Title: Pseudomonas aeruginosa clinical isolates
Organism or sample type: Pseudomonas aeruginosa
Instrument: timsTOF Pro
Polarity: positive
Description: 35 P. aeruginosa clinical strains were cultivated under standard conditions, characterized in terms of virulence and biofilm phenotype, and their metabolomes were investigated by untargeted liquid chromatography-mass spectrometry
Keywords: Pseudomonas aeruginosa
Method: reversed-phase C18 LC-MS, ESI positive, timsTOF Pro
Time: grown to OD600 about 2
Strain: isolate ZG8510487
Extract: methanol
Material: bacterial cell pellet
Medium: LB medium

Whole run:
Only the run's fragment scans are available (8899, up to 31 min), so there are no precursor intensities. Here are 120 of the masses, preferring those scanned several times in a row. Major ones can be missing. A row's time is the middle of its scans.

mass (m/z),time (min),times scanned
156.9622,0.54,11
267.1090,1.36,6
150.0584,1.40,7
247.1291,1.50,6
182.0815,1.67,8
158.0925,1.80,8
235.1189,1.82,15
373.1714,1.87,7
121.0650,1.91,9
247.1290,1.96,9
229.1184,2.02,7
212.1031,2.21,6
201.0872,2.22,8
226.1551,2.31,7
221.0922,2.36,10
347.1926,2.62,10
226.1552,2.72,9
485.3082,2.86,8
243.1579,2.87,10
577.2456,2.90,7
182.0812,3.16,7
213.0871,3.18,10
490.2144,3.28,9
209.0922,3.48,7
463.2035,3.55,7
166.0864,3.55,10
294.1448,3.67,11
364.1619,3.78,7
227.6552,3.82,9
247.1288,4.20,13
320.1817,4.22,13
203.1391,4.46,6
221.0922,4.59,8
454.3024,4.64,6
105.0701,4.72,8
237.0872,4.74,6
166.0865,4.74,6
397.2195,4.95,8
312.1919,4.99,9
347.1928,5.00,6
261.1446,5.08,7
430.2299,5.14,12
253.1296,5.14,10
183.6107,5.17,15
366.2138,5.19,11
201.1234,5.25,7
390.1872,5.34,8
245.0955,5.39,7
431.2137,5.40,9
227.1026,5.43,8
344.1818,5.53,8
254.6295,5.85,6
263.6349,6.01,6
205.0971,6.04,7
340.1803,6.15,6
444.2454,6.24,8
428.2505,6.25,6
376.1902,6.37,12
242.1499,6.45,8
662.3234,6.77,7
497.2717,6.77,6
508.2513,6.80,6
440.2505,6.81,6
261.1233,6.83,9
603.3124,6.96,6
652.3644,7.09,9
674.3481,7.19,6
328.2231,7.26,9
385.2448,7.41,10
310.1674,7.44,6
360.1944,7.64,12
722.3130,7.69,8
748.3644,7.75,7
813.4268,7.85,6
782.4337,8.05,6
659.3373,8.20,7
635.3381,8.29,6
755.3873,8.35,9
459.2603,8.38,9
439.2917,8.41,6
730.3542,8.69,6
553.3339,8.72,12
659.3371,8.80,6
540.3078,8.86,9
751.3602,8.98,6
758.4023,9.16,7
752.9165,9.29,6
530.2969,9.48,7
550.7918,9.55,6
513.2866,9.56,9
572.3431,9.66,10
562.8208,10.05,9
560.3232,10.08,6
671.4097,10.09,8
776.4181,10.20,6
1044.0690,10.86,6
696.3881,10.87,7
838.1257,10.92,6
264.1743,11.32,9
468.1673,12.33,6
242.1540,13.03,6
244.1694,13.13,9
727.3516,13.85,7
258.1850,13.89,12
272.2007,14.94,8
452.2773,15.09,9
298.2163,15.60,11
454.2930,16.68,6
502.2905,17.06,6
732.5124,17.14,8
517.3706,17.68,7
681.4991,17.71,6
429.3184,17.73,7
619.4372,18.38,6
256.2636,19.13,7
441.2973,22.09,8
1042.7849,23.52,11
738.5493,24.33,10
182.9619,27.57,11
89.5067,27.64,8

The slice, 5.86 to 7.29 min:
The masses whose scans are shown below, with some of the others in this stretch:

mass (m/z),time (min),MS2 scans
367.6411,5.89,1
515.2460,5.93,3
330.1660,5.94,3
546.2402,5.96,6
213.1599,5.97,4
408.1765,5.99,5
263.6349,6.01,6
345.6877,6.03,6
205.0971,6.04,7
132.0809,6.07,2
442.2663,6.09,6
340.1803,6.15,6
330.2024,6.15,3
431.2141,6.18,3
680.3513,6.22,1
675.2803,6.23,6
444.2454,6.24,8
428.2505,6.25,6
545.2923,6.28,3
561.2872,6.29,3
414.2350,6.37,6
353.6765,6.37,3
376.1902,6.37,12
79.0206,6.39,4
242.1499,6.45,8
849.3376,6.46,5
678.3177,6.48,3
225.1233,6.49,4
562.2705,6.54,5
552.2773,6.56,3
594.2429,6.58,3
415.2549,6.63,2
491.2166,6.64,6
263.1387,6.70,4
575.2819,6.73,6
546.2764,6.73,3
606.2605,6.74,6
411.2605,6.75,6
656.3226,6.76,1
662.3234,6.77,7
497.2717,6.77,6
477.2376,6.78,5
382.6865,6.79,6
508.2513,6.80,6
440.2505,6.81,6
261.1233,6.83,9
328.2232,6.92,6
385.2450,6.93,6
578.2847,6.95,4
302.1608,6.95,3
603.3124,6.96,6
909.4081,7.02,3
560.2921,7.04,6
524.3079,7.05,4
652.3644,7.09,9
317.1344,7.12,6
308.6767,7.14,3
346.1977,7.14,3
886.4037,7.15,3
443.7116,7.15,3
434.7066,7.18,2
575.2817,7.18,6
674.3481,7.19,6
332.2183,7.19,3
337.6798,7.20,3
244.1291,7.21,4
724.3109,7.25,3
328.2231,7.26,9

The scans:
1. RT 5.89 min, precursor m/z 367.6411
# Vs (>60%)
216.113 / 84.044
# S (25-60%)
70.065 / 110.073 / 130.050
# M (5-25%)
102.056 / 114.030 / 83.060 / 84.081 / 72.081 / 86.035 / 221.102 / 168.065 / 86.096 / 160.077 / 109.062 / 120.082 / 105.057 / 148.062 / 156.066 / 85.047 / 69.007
Small ions: 156.066 C7H10NO3+, 148.062 C6H6N5+, 130.050 C5H8NO3+, 84.081 C5H10N+, 84.044 C4H6NO+, 83.060 C4H7N2+, 72.081 C4H10N+, 70.065 C4H8N+.

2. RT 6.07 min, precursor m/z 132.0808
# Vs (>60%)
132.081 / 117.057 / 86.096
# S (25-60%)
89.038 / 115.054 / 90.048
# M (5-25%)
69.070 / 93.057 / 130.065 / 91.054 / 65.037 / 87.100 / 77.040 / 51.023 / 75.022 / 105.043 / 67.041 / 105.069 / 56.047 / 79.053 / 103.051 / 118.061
Composition C9H10N+; not identified further. A better scan would help confirm this.
Annotated peaks: 132.081 C9H10N+ precursor; 117.057 C8H7N+•; 115.054 C9H7+ loss of NH3; 105.069 C8H9+ loss of HCN; 93.057 C6H7N+•; 89.038 C7H5+ loss of C2H5N; 51.023 C4H3+ loss of C5H7N

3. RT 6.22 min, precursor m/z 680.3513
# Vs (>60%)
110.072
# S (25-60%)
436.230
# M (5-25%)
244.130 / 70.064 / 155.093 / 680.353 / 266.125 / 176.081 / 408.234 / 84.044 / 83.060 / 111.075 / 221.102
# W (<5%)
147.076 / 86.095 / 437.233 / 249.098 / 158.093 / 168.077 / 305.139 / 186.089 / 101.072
Small ions: 110.072 C5H8N3+, 84.044 C4H6NO+, 83.060 C4H7N2+.

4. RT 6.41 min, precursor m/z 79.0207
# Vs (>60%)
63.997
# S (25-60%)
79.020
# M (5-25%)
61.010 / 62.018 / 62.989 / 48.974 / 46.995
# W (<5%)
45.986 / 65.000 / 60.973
[M+H]+ of C2H6OS, probably Dimethyl sulfoxide, C[S+](C)[O-].
Ranked candidates for C2H6OS [M+H]+: Dimethyl sulfoxide, C[S+](C)[O-], p=0.78; other, p=0.22
Annotated peaks: 62.989 CH3OS+ loss of CH4; 61.010 C2H5S+ loss of H2O; 48.974 HOS+ loss of C2H6; 46.995 CH3S+ loss of CH4O

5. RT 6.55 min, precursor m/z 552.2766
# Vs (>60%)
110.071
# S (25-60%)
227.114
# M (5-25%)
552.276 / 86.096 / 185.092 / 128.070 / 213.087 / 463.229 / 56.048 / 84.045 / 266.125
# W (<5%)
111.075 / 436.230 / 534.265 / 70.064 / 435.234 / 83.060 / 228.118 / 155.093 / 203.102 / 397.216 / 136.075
Ion formula probably C24H38N7O8+. Likely class: Polypeptides. A better scan would help confirm this.
Annotated peaks: 552.276 C24H38N7O8+ precursor; 463.229 C21H31N6O6+ loss of C3H7NO2; 436.230 C19H30N7O5+; 266.125 C11H16N5O3+; 227.114 C9H15N4O3+; 213.087 C9H13N2O4+; 185.092 C8H13N2O3+; 128.070 C6H10NO2+; 110.071 C5H8N3+; 86.096 C5H12N+; 84.045 C4H6NO+

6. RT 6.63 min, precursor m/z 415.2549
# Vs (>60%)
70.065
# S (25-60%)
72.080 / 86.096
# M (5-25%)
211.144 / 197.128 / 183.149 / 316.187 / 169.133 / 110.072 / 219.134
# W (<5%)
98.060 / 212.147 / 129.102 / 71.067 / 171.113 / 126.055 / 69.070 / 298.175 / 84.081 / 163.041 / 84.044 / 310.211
Ion C19H35N4O6+, likely [M+H]+ of C19H34N4O6; structure open.
Annotated peaks: 316.187 C14H26N3O5+ loss of C5H9NO; 219.134 C9H19N2O4+; 211.144 C11H19N2O2+; 197.128 C10H17N2O2+; 183.149 C10H19N2O+; 169.133 C9H17N2O+; 110.072 C5H8N3+; 98.060 C5H8NO+; 86.096 C5H12N+; 72.080 C4H10N+; 70.065 C4H8N+

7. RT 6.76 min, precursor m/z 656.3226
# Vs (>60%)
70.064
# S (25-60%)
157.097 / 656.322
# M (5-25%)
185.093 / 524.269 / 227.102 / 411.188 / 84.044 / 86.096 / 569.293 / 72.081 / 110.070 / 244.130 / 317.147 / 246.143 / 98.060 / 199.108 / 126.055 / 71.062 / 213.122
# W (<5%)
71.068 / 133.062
[M+H]+ of C28H45N7O11; a weak lead is CCC(C)C(NC(=O)C(CCC(=O)O)NC(=O)C1CCCN1C(=O)C1CCCN1C(=O)C(N)CO)C(=O)NC(CC(N)=O)C(=O)O or something close to it.
Ranked candidates for C28H45N7O11 [M+H]+: CCC(C)C(NC(=O)C(CCC(=O)O)NC(=O)C1CCCN1C(=O)C1CCCN1C(=O)C(N)CO)C(=O)NC(CC(N)=O)C(=O)O, p=0.20; other, p=0.80
Annotated peaks: 656.322 C28H46N7O11+ precursor; 569.293 C25H41N6O9+ loss of C3H5NO2; 317.147 C12H21N4O6+; 244.130 C10H18N3O4+; 227.102 C10H15N2O4+; 199.108 C9H15N2O3+; 185.093 C8H13N2O3+; 157.097 C7H13N2O2+; 126.055 C6H8NO2+; 98.060 C5H8NO+; 86.096 C5H12N+; 84.044 C4H6NO+; 72.081 C4H10N+; 70.064 C4H8N+

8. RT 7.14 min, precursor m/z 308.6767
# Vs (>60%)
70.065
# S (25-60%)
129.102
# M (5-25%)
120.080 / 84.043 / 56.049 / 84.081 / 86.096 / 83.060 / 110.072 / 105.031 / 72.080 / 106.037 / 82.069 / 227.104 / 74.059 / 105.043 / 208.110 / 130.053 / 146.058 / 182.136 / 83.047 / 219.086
Small ions: 86.096 C5H12N+, 84.081 C5H10N+, 70.065 C4H8N+, 56.049 C3H6N+.

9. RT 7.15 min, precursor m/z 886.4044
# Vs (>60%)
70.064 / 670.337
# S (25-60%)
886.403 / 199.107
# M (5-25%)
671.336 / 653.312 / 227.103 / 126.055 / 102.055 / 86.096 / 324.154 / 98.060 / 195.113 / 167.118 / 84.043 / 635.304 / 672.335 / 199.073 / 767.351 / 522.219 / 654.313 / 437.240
Small ions: 167.118 C9H15N2O+, 126.055 C6H8NO2+, 102.055 C4H8NO2+, 98.060 C5H8NO+, 86.096 C5H12N+.

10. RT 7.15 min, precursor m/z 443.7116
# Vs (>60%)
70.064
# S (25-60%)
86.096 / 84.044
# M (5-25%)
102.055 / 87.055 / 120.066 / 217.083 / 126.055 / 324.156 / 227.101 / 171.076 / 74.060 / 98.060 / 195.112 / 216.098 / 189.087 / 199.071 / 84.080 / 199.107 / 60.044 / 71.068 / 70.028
Small ions: 171.076 C7H11N2O3+, 126.055 C6H8NO2+, 120.066 C4H10NO3+, 102.055 C4H8NO2+, 87.055 C3H7N2O+, 86.096 C5H12N+, 84.044 C4H6NO+, 74.060 C3H8NO+.

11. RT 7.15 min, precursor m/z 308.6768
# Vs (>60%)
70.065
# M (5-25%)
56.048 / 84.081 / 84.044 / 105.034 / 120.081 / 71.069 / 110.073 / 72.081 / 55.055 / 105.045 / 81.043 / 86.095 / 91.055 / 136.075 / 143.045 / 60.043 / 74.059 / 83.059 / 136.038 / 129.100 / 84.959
Small ions: 105.045 C6H5N2+, 91.055 C7H7+, 84.081 C5H10N+, 84.044 C4H6NO+, 72.081 C4H10N+, 70.065 C4H8N+.

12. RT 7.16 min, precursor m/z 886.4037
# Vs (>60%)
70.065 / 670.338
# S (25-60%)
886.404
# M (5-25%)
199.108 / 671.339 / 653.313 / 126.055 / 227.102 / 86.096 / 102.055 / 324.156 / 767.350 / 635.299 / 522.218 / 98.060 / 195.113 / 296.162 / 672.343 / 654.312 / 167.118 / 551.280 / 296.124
Small ions: 126.055 C6H8NO2+, 102.055 C4H8NO2+, 98.060 C5H8NO+, 86.096 C5H12N+, 70.065 C4H8N+.

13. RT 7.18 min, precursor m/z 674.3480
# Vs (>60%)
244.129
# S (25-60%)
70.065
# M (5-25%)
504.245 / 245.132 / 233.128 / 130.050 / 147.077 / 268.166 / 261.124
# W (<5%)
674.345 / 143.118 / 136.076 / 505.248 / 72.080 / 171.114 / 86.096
[M+H]+ of C32H47N7O9; a weak lead is CC(N)C(=O)NC(C(=O)N1CCCC1C(=O)NC(Cc1ccc(O)cc1)C(=O)N1CCCC1C(=O)NC(CCC(N)=O)C(=O)O)C(C)C or something close to it. Likely class: Carboxylic acids and derivatives.
Annotated peaks: 674.345 C32H48N7O9+ precursor; 504.245 C24H34N5O7+; 268.166 C13H22N3O3+; 261.124 C14H17N2O3+; 244.129 C10H18N3O4+; 233.128 C13H17N2O2+; 147.077 C5H11N2O3+; 143.118 C7H15N2O+; 130.050 C5H8NO3+; 70.065 C4H8N+

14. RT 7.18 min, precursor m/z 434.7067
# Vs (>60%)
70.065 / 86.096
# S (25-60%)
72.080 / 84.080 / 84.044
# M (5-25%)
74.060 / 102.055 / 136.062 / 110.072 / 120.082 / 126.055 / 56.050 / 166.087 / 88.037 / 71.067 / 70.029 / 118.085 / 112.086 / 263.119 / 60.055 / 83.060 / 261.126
Small ions: 166.087 C9H12NO2+, 126.055 C6H8NO2+, 112.086 C5H10N3+, 102.055 C4H8NO2+, 86.096 C5H12N+, 84.080 C5H10N+, 84.044 C4H6NO+, 83.060 C4H7N2+, 74.060 C3H8NO+, 72.080 C4H10N+, 70.065 C4H8N+, 70.029 C3H4NO+, 56.050 C3H6N+.

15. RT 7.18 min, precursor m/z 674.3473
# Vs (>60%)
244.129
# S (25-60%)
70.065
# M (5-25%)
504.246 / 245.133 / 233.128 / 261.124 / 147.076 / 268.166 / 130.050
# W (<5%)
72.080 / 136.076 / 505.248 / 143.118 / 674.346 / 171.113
[M+H]+ of C32H47N7O9; a weak lead is CC(N)C(=O)NC(C(=O)N1CCCC1C(=O)NC(Cc1ccc(O)cc1)C(=O)N1CCCC1C(=O)NC(CCC(N)=O)C(=O)O)C(C)C or something close to it. Likely class: Carboxylic acids and derivatives.
Annotated peaks: 674.346 C32H48N7O9+ precursor; 504.246 C24H34N5O7+; 268.166 C13H22N3O3+; 261.124 C14H17N2O3+; 244.129 C10H18N3O4+; 233.128 C13H17N2O2+; 147.076 C5H11N2O3+; 130.050 C5H8NO3+; 70.065 C4H8N+

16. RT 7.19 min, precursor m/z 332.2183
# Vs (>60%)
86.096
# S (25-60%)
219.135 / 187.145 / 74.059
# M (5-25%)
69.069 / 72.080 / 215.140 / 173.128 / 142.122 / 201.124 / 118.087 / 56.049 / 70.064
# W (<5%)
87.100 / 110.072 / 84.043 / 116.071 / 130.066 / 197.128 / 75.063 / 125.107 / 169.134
[M+H]+ of C15H29N3O5; a weak lead is Ile-Thr-Val, CCC(C)C(N)C(=O)NC(C(=O)NC(C(=O)O)C(C)C)C(C)O or something close to it. Likely class: Polypeptides.
Ranked candidates for C15H29N3O5 [M+H]+: Ile-Thr-Val, CCC(C)C(N)C(=O)NC(C(=O)NC(C(=O)O)C(C)C)C(C)O, p=0.41; Leu-Thr-Val, CC(C)CC(N)C(=O)NC(C(=O)NC(C(=O)O)C(C)C)C(C)O, p=0.07; other, p=0.52
Annotated peaks: 219.135 C9H19N2O4+; 215.140 C10H19N2O3+; 201.124 C9H17N2O3+; 187.145 C9H19N2O2+; 173.128 C8H17N2O2+; 142.122 C8H16NO+; 118.087 C5H12NO2+; 86.096 C5H12N+; 74.059 C3H8NO+; 72.080 C4H10N+; 70.064 C4H8N+; 69.069 C5H9+; 56.049 C3H6N+

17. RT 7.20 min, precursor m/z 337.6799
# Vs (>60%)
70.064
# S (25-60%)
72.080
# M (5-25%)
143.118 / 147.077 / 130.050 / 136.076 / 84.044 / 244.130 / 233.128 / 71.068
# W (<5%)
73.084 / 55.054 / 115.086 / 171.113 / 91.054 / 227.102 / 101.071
Small ions: 130.050 C5H8NO3+, 84.044 C4H6NO+, 70.064 C4H8N+.

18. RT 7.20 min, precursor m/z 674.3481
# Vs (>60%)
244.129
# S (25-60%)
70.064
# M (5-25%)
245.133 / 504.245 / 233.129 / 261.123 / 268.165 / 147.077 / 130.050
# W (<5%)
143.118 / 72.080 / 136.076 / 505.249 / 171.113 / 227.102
[M+H]+ of C32H47N7O9; a weak lead is CC(N)C(=O)NC(C(=O)N1CCCC1C(=O)NC(Cc1ccc(O)cc1)C(=O)N1CCCC1C(=O)NC(CCC(N)=O)C(=O)O)C(C)C or something close to it. Likely class: Carboxylic acids and derivatives.
Annotated peaks: 504.245 C24H34N5O7+; 268.165 C13H22N3O3+; 261.123 C14H17N2O3+; 244.129 C10H18N3O4+; 233.129 C13H17N2O2+; 147.077 C5H11N2O3+; 143.118 C7H15N2O+; 130.050 C5H8NO3+; 70.064 C4H8N+

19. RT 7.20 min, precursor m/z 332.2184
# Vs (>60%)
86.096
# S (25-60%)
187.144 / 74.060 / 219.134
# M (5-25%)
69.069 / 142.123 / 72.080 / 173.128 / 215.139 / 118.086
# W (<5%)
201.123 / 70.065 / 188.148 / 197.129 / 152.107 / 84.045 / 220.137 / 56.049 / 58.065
[M+H]+ of C15H29N3O5; a weak lead is Ile-Thr-Val, CCC(C)C(N)C(=O)NC(C(=O)NC(C(=O)O)C(C)C)C(C)O or something close to it. Likely class: Polypeptides.
Ranked candidates for C15H29N3O5 [M+H]+: Ile-Thr-Val, CCC(C)C(N)C(=O)NC(C(=O)NC(C(=O)O)C(C)C)C(C)O, p=0.41; Leu-Thr-Val, CC(C)CC(N)C(=O)NC(C(=O)NC(C(=O)O)C(C)C)C(C)O, p=0.07; other, p=0.52
Annotated peaks: 219.134 C9H19N2O4+; 215.139 C10H19N2O3+; 201.123 C9H17N2O3+; 187.144 C9H19N2O2+; 173.128 C8H17N2O2+; 142.123 C8H16NO+; 118.086 C5H12NO2+; 86.096 C5H12N+; 74.060 C3H8NO+; 72.080 C4H10N+; 69.069 C5H9+

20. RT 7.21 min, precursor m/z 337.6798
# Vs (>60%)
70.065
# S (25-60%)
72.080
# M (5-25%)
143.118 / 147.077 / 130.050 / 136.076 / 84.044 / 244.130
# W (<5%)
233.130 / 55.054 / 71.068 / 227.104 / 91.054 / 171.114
Small ions: 136.076 C8H10NO+, 130.050 C5H8NO3+, 84.044 C4H6NO+, 72.080 C4H10N+, 70.065 C4H8N+.

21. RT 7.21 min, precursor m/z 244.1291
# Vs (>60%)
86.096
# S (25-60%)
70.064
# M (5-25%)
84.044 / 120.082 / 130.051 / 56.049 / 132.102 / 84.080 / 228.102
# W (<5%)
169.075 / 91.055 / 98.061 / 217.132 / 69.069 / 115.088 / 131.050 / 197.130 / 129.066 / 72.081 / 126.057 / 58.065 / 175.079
Ion C10H18N3O4+, likely [M+H]+ of C10H17N3O4; structure open. Likely class: Carboxylic acids and derivatives. A better scan would help confirm this.
Ranked candidates for C10H17N3O4 [M+H]+: Pro-Gly-Ala, CC(NC(=O)CNC(=O)C1CCCN1)C(=O)O, p=0.10; Pro-Gln, NC(=O)CCC(NC(=O)C1CCCN1)C(=O)O, p=0.07; other, p=0.83
Annotated peaks: 132.102 C6H14NO2+; 130.051 C5H8NO3+; 120.082 C8H10N+; 98.061 C5H8NO+; 91.055 C7H7+; 86.096 C5H12N+; 84.044 C4H6NO+; 70.064 C4H8N+; 56.049 C3H6N+

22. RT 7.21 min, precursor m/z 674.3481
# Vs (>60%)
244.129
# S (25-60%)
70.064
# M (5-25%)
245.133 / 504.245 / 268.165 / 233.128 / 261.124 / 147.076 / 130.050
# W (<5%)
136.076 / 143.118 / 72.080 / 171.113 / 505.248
Ion C30H49N7NaO9+, likely [M+Na]+ of C30H49N7O9; structure open. This ion alone may not settle the call.
Annotated peaks: 268.165 C13H22N3O3+; 261.124 C14H17N2O3+; 233.128 C13H17N2O2+; 147.076 C5H11N2O3+; 143.118 C7H15N2O+; 136.076 C8H10NO+; 130.050 C5H8NO3+; 72.080 C4H10N+; 70.064 C4H8N+

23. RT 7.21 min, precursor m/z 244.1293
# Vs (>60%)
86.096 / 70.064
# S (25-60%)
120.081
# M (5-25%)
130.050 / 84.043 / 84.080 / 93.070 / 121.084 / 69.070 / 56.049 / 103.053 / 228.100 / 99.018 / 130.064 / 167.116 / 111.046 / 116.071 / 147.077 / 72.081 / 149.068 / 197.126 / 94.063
[M+H]+ of C10H17N3O4; a weak lead is Pro-Gln, NC(=O)CCC(NC(=O)C1CCCN1)C(=O)O or something close to it. Likely class: Carboxylic acids and derivatives.
Annotated peaks: 147.077 C5H11N2O3+ loss of C5H7NO; 130.050 C5H8NO3+; 120.081 C8H10N+; 116.071 C5H10NO2+; 103.053 C8H7+; 93.070 C7H9+; 86.096 C5H12N+; 84.080 C5H10N+; 72.081 C4H10N+; 70.064 C4H8N+; 69.070 C5H9+; 56.049 C3H6N+

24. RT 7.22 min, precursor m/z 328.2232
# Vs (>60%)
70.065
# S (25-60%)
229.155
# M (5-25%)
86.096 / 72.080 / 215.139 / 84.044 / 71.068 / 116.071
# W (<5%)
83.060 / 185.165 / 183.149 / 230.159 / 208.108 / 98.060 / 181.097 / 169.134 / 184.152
Ion C16H30N3O4+, likely [M+H]+ of C16H29N3O4; structure open. Likely class: Carboxylic acids and derivatives.
Ranked candidates for C16H29N3O4 [M+H]+: CCC(C)C(NC(=O)C1CCCN1C(=O)C(N)C(C)C)C(=O)O, p=0.07; Diprotin B, CC(C)CC(NC(=O)C1CCCN1C(=O)C(N)C(C)C)C(=O)O, p=0.03; other, p=0.90
Annotated peaks: 229.155 C11H21N2O3+ loss of C5H9NO; 215.139 C10H19N2O3+; 185.165 C10H21N2O+; 183.149 C10H19N2O+; 116.071 C5H10NO2+; 86.096 C5H12N+; 84.044 C4H6NO+; 83.060 C4H7N2+; 72.080 C4H10N+; 70.065 C4H8N+

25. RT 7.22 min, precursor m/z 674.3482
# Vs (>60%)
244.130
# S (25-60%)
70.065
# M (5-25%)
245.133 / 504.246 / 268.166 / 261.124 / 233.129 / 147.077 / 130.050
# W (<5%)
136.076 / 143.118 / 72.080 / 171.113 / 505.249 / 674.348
Ion C30H49N7NaO9+, likely [M+Na]+ of C30H49N7O9; structure open. This ion alone may not settle the call.
Annotated peaks: 674.348 C30H49N7NaO9+ precursor; 268.166 C13H22N3O3+; 261.124 C14H17N2O3+; 233.129 C13H17N2O2+; 147.077 C5H11N2O3+; 143.118 C7H15N2O+; 136.076 C8H10NO+; 130.050 C5H8NO3+; 72.080 C4H10N+; 70.065 C4H8N+

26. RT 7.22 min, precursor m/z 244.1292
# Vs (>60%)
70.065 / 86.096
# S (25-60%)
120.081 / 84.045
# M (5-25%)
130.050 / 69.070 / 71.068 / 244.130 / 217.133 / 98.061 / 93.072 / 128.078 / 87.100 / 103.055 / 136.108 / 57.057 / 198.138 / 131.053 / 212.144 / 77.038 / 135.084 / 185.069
[M+H]+ of C10H17N3O4; a weak lead is Pro-Gln, NC(=O)CCC(NC(=O)C1CCCN1)C(=O)O or something close to it. Likely class: Carboxylic acids and derivatives.
Annotated peaks: 244.130 C10H18N3O4+ precursor; 136.108 C4H14N3O2+; 130.050 C5H8NO3+; 120.081 C8H10N+; 103.055 C8H7+; 98.061 C5H8NO+; 86.096 C5H12N+; 84.045 C4H6NO+; 77.038 C6H5+; 70.065 C4H8N+; 69.070 C5H9+

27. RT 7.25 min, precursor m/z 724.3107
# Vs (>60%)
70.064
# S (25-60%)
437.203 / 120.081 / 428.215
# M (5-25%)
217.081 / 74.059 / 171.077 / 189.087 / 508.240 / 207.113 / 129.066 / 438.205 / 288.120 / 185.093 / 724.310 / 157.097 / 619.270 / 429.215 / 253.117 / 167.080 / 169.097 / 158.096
Ion C31H46N7O13+, likely [M+H]+ of C31H45N7O13; structure open. A better scan would help confirm this.
Ranked candidates for C31H45N7O13 [M+H]+: CC(NC(=O)C(CC(=O)O)NC(=O)C(N)C(C)O)C(=O)N1CCCC1C(=O)NC(CO)C(=O)NC(Cc1ccccc1)C(=O)NC(CO)C(=O)O (in silico), p=0.16; other, p=0.84
Annotated peaks: 724.310 C31H46N7O13+ precursor; 217.081 C8H13N2O5+; 207.113 C11H15N2O2+; 189.087 C7H13N2O4+; 185.093 C8H13N2O3+; 171.077 C7H11N2O3+; 169.097 C8H13N2O2+; 158.096 C11H12N+; 157.097 C7H13N2O2+; 129.066 C5H9N2O2+; 120.081 C8H10N+; 74.059 C3H8NO+; 70.064 C4H8N+

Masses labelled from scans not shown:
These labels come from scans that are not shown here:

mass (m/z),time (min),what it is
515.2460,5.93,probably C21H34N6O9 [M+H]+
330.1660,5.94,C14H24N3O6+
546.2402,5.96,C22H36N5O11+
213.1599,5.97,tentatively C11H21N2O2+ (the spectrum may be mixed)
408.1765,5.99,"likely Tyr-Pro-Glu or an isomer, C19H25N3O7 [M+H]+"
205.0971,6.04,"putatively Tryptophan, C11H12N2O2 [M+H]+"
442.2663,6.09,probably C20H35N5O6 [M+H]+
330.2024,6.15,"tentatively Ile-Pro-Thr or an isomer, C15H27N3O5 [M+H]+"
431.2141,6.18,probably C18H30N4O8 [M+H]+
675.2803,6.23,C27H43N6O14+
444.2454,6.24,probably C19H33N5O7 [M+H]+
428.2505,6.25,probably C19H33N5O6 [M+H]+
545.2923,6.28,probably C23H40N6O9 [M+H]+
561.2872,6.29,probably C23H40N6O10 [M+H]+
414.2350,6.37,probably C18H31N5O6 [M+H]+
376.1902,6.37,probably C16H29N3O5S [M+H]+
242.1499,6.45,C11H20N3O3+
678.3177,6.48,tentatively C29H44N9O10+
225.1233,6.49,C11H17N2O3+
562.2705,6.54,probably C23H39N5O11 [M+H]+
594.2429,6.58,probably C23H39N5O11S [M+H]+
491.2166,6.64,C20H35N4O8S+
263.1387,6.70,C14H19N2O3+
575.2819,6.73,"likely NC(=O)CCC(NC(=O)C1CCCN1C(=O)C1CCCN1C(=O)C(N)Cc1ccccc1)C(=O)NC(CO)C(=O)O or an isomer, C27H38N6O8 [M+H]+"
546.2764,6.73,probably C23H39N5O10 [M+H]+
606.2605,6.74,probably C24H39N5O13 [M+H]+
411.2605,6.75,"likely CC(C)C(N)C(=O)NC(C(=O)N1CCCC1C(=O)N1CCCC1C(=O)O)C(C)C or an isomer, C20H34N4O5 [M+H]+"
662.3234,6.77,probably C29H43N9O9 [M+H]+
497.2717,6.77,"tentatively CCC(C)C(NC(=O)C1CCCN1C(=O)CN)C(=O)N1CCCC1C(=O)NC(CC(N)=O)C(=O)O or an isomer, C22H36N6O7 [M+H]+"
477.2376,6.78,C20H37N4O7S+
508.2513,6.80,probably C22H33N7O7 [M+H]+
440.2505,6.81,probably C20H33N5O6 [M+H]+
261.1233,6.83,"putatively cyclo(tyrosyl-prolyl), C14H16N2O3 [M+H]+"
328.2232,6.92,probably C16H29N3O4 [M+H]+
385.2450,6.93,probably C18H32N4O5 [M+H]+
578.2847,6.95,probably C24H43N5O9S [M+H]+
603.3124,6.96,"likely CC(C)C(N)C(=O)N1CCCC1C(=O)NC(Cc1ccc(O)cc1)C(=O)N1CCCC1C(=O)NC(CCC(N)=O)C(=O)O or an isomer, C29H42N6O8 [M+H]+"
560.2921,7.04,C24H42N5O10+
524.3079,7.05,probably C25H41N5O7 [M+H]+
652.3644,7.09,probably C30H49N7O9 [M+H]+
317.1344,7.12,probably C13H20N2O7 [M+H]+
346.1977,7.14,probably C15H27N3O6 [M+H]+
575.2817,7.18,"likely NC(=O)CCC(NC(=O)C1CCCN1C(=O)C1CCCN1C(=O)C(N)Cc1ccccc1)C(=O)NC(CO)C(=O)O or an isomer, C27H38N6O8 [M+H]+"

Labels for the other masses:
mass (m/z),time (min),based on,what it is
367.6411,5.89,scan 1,unassigned
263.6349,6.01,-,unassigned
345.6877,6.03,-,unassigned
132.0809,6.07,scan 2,probably C9H10N+
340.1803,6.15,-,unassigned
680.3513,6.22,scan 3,unassigned
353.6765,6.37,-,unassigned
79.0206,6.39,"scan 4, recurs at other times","likely Dimethyl sulfoxide, C2H6OS [M+H]+, usually a lab contaminant (perhaps background, or a peak's tail)"
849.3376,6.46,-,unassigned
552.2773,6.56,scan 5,tentatively C24H38N7O8+
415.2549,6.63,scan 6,probably C19H34N4O6 [M+H]+
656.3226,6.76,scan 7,"tentatively CCC(C)C(NC(=O)C(CCC(=O)O)NC(=O)C1CCCN1C(=O)C1CCCN1C(=O)C(N)CO)C(=O)NC(CC(N)=O)C(=O)O or an isomer, C28H45N7O11 [M+H]+"
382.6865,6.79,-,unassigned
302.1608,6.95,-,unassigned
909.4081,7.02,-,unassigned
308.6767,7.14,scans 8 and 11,unassigned
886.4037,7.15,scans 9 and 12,unassigned
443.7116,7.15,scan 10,unassigned
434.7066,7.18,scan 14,unassigned
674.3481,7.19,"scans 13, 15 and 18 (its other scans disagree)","tentatively CC(N)C(=O)NC(C(=O)N1CCCC1C(=O)NC(Cc1ccc(O)cc1)C(=O)N1CCCC1C(=O)NC(CCC(N)=O)C(=O)O)C(C)C or an isomer, C32H47N7O9 [M+H]+"
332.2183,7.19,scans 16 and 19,"tentatively Ile-Thr-Val or an isomer, C15H29N3O5 [M+H]+"
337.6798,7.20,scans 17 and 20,unassigned
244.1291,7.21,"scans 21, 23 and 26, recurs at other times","tentatively Pro-Gln or an isomer, C10H17N3O4 [M+H]+ (perhaps background, or a peak's tail)"
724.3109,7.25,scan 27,probably C31H45N7O13 [M+H]+
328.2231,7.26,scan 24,probably C16H29N3O4 [M+H]+